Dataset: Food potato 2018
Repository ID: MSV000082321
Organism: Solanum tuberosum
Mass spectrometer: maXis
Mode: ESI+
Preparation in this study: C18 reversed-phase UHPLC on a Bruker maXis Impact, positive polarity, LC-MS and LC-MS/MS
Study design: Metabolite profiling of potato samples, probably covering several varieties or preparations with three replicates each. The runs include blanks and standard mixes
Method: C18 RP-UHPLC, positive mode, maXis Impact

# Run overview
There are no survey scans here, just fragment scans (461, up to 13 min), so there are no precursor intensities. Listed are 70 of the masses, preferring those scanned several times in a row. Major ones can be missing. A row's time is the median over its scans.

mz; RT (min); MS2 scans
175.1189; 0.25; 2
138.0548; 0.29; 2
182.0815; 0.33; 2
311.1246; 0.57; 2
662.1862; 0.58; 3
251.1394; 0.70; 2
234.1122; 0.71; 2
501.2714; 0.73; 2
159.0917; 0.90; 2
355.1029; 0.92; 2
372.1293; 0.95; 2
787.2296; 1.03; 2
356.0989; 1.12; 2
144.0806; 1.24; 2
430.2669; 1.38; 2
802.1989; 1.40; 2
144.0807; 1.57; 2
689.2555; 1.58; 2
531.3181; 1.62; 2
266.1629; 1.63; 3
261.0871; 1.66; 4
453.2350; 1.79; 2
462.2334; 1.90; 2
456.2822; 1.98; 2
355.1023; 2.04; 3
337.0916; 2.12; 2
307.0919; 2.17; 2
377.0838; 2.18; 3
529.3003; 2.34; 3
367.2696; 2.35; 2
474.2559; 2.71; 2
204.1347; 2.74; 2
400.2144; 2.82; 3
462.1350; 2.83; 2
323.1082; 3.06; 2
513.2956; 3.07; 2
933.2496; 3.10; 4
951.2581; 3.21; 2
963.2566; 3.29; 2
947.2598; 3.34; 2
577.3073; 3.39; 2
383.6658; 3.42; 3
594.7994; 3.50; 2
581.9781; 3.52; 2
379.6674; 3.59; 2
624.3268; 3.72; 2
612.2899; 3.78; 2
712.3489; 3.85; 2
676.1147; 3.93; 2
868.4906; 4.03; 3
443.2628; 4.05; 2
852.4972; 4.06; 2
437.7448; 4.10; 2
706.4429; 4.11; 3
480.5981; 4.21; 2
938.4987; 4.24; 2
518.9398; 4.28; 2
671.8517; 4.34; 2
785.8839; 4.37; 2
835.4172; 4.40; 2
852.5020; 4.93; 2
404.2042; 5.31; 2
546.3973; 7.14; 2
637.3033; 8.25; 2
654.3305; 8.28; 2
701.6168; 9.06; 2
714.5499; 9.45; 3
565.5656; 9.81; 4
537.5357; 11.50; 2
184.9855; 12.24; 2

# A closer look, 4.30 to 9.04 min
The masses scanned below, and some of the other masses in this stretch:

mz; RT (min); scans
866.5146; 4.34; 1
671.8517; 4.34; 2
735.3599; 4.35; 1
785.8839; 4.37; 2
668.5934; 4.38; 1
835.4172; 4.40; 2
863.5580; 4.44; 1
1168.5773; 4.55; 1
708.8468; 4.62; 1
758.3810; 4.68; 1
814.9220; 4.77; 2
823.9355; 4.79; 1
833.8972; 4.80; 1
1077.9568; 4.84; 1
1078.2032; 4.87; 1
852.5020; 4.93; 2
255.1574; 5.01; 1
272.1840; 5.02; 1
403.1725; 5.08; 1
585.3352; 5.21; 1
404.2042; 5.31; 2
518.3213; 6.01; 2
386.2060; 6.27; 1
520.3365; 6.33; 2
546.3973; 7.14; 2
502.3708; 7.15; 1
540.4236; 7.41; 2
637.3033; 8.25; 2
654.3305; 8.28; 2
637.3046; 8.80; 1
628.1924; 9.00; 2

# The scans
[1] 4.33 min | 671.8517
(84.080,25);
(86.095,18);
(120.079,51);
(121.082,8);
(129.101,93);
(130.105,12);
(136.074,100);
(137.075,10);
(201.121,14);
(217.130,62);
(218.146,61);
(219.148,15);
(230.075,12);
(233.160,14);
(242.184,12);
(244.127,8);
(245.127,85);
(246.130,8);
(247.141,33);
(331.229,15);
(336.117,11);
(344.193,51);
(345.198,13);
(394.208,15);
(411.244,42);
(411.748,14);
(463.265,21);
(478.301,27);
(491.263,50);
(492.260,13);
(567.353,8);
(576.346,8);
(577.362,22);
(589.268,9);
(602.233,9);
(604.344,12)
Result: Low-mass fragments fit 86.095 C5H12N+, 84.080 C5H10N+. Commonly read as 86.095 (leucine or isoleucine immonium), 84.080 (lysine or pipecolate immonium), though other structures fit.

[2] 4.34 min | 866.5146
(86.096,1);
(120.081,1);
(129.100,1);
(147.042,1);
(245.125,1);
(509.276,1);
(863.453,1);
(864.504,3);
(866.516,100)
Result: Low-mass fragments fit 120.081 C8H10N+, 86.096 C5H12N+. Commonly read as 120.081 (phenylalanine immonium), 86.096 (leucine or isoleucine immonium), though other structures fit.

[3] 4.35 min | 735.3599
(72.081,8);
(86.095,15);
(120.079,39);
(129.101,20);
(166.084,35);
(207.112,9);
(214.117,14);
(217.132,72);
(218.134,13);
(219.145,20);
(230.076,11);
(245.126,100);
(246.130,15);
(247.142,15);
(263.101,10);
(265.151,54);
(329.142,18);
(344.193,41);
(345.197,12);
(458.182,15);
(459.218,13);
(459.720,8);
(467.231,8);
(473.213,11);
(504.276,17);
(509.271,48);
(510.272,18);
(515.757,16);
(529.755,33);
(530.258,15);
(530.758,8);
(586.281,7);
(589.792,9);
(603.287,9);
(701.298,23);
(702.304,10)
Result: Low-mass fragments fit 86.095 C5H12N+, 72.081 C4H10N+. Commonly read as 86.095 (leucine or isoleucine immonium), though other structures fit.

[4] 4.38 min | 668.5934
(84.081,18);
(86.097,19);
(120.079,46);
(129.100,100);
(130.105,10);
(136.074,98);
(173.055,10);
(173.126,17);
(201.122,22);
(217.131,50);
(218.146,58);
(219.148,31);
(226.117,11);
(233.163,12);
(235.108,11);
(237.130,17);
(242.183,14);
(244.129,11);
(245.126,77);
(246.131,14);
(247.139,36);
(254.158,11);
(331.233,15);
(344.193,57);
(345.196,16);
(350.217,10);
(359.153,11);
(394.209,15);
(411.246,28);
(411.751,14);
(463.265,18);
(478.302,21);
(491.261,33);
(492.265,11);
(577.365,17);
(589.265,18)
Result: Low-mass fragments fit 173.055 C6H9N2O4+, 86.097 C5H12N+, 84.081 C5H10N+. Commonly read as 86.097 (leucine or isoleucine immonium), 84.081 (lysine or pipecolate immonium), though other structures fit.

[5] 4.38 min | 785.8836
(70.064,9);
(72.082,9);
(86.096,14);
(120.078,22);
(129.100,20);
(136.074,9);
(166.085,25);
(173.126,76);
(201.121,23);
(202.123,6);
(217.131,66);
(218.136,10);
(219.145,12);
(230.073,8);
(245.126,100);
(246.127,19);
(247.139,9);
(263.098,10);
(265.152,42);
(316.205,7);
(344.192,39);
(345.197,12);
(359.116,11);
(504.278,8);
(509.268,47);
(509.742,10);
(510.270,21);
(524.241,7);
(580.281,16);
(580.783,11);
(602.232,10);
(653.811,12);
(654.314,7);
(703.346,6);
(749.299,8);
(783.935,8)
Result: Low-mass fragments fit 86.096 C5H12N+, 72.082 C4H10N+, 70.064 C4H8N+.

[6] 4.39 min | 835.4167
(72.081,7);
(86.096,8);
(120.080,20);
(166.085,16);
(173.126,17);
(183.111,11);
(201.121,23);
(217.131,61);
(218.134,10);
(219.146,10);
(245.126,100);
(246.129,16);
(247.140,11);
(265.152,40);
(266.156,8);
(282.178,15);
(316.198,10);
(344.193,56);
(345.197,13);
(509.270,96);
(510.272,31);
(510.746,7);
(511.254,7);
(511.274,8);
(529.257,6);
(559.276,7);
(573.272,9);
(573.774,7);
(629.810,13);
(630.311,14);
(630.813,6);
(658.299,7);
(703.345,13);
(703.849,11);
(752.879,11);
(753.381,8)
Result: Low-mass fragments fit 86.096 C5H12N+, 72.081 C4H10N+.

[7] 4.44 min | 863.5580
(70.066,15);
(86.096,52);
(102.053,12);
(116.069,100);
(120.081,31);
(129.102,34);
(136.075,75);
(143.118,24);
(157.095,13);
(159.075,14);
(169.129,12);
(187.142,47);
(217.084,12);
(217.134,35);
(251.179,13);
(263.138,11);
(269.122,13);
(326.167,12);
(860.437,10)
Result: Low-mass fragments fit 143.118 C7H15N2O+, 120.081 C8H10N+, 116.069 C5H10NO2+, 86.096 C5H12N+, 70.066 C4H8N+. Commonly read as 120.081 (phenylalanine immonium), 86.096 (leucine or isoleucine immonium), 70.066 (proline immonium), though other structures fit.

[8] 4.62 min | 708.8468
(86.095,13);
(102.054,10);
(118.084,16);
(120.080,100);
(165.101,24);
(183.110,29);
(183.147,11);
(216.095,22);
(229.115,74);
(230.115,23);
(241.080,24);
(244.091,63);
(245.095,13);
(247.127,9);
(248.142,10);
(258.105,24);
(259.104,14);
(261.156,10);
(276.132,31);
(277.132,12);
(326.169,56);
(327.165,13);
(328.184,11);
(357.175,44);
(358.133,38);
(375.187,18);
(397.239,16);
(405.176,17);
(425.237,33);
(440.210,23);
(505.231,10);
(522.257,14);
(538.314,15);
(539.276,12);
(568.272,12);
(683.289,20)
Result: Low-mass fragments fit 120.080 C8H10N+, 102.054 C4H8NO2+, 86.095 C5H12N+. Commonly read as 120.080 (phenylalanine immonium), though other structures fit.

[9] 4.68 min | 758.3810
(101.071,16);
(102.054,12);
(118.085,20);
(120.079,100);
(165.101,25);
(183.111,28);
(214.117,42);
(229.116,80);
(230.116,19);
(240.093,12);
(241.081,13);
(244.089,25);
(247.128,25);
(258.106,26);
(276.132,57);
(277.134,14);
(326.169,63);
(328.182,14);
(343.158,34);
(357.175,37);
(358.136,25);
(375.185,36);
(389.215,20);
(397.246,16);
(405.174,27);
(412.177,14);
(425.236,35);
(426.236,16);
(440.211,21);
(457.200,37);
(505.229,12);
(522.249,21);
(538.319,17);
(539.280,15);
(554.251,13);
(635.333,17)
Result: Low-mass fragments fit 118.085 C5H12NO2+, 102.054 C4H8NO2+, 101.071 C4H9N2O+.

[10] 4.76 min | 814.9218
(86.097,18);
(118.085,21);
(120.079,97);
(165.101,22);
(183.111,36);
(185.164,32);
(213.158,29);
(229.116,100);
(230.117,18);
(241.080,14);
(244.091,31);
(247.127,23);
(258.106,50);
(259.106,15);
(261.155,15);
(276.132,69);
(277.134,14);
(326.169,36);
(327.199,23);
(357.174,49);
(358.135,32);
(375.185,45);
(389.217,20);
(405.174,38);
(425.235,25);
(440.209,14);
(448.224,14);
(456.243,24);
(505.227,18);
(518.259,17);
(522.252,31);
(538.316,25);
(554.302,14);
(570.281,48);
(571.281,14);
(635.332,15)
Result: Low-mass fragments fit 86.097 C5H12N+. Commonly read as 86.097 (leucine or isoleucine immonium), though other structures fit.

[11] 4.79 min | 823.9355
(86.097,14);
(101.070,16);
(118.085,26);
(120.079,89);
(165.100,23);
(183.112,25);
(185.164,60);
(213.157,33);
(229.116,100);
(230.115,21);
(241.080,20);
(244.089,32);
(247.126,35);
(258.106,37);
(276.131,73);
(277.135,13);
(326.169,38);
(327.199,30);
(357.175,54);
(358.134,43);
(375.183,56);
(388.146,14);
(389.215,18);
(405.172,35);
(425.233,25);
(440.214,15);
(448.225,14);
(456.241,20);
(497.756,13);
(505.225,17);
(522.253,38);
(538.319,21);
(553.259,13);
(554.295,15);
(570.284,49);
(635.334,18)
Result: Low-mass fragments fit 118.085 C5H12NO2+, 101.070 C4H9N2O+, 86.097 C5H12N+.

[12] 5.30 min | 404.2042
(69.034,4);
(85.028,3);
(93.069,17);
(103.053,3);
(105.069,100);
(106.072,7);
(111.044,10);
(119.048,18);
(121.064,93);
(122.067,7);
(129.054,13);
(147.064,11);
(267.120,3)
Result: C22H30NO6+; most likely C22H26O6 as [M+NH4]+. No structure assigned. Confidence 0.96.
Annotated peaks: 147.064 = C6H11O4+; 129.054 = C6H9O3+; 121.064 = C8H9O+; 111.044 = C6H7O2+; 105.069 = C8H9+; 93.069 = C7H9+
Structure candidates for C22H26O6 [M+NH4]+, most likely first: Cc1ccc(C2OC3COC(c4ccc(C)cc4)OC3C(C(O)CO)O2)cc1 (0.47); Cc1ccc(C2OCC(C(O)C(O)C3COC(c4ccc(C)cc4)O3)O2)cc1 (0.09); Cc1ccccc1C1OC2COC(c3ccccc3C)OC2C(C(O)CO)O1 (0.04); Cc1ccc(C2OCC(C3OC(c4ccc(C)cc4)OC3C(O)CO)O2)cc1 (0.03); other (0.37)

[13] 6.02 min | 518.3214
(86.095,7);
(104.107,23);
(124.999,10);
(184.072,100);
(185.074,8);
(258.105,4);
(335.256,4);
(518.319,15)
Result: Lipid: LPC 18:3 (C26H48NO7P, [M+H]+).
Annotated peaks: 518.319 = C26H49NO7P+ (precursor); 184.072 = C5H15NO4P+; 124.999 = C2H6O4P+; 104.107 = C5H14NO+; 86.095 = C5H12N+

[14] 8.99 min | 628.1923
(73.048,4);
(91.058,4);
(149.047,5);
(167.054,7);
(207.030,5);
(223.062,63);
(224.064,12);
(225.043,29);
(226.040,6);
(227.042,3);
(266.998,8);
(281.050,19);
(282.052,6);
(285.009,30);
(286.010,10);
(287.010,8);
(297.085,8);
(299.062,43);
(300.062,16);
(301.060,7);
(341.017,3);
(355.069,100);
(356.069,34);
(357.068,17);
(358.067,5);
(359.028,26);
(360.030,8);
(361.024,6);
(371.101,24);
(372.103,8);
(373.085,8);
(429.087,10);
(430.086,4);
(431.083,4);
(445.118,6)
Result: Precursor ion composition C27H34NO16+; no structure assigned.
Annotated peaks: 445.118 = C15H25O15+ loss of C12H9NO; 429.087 = C14H21O15+ loss of C13H13NO; 371.101 = C19H17NO7+•; 361.024 = C9H13O15+; 359.028 = C16H9NO9+•; 357.068 = C11H17O13+; 356.069 = C7H18NO15+; 355.069 = C18H13NO7+•; 300.062 = C16H12O6+•; 299.062 = C9H15O11+; 285.009 = C7H9O12+; 281.050 = C9H13O10+; 266.998 = C7H7O11+; 225.043 = C13H7NO3+•; 223.062 = C14H9NO2+•; 207.030 = C10H7O5+; 167.054 = C5H11O6+

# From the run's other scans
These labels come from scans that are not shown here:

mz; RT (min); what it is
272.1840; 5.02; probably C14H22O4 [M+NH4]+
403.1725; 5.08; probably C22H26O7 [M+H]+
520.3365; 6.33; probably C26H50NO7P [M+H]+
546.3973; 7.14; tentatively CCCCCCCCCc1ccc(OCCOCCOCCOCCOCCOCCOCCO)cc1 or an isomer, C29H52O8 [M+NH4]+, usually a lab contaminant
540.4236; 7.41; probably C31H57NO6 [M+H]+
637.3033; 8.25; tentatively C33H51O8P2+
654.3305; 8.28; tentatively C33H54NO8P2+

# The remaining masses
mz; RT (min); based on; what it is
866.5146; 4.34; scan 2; unlabelled
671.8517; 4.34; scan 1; unlabelled
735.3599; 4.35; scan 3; unlabelled
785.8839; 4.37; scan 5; unlabelled
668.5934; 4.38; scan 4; unlabelled
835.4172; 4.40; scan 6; unlabelled
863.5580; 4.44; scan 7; unlabelled
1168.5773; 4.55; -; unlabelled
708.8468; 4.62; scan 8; unlabelled
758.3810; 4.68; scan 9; unlabelled
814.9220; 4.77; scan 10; unlabelled
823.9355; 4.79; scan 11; unlabelled
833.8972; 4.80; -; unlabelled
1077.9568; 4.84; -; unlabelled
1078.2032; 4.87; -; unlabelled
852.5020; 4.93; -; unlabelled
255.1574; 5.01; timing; probably [M+H]+ of the molecule that gives 272.1840 (C14H22O4)
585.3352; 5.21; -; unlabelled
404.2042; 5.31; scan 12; probably C22H26O6 [M+NH4]+
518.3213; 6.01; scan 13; LPC 18:3, C26H48NO7P [M+H]+
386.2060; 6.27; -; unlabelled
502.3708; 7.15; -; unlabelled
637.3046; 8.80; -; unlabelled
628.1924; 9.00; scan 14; C27H34NO16+

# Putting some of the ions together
- At 5.02 min, 2 masses probably come from one molecule, C14H22O4: 272.1840 [M+NH4]+ and 255.1574 [M+H]+.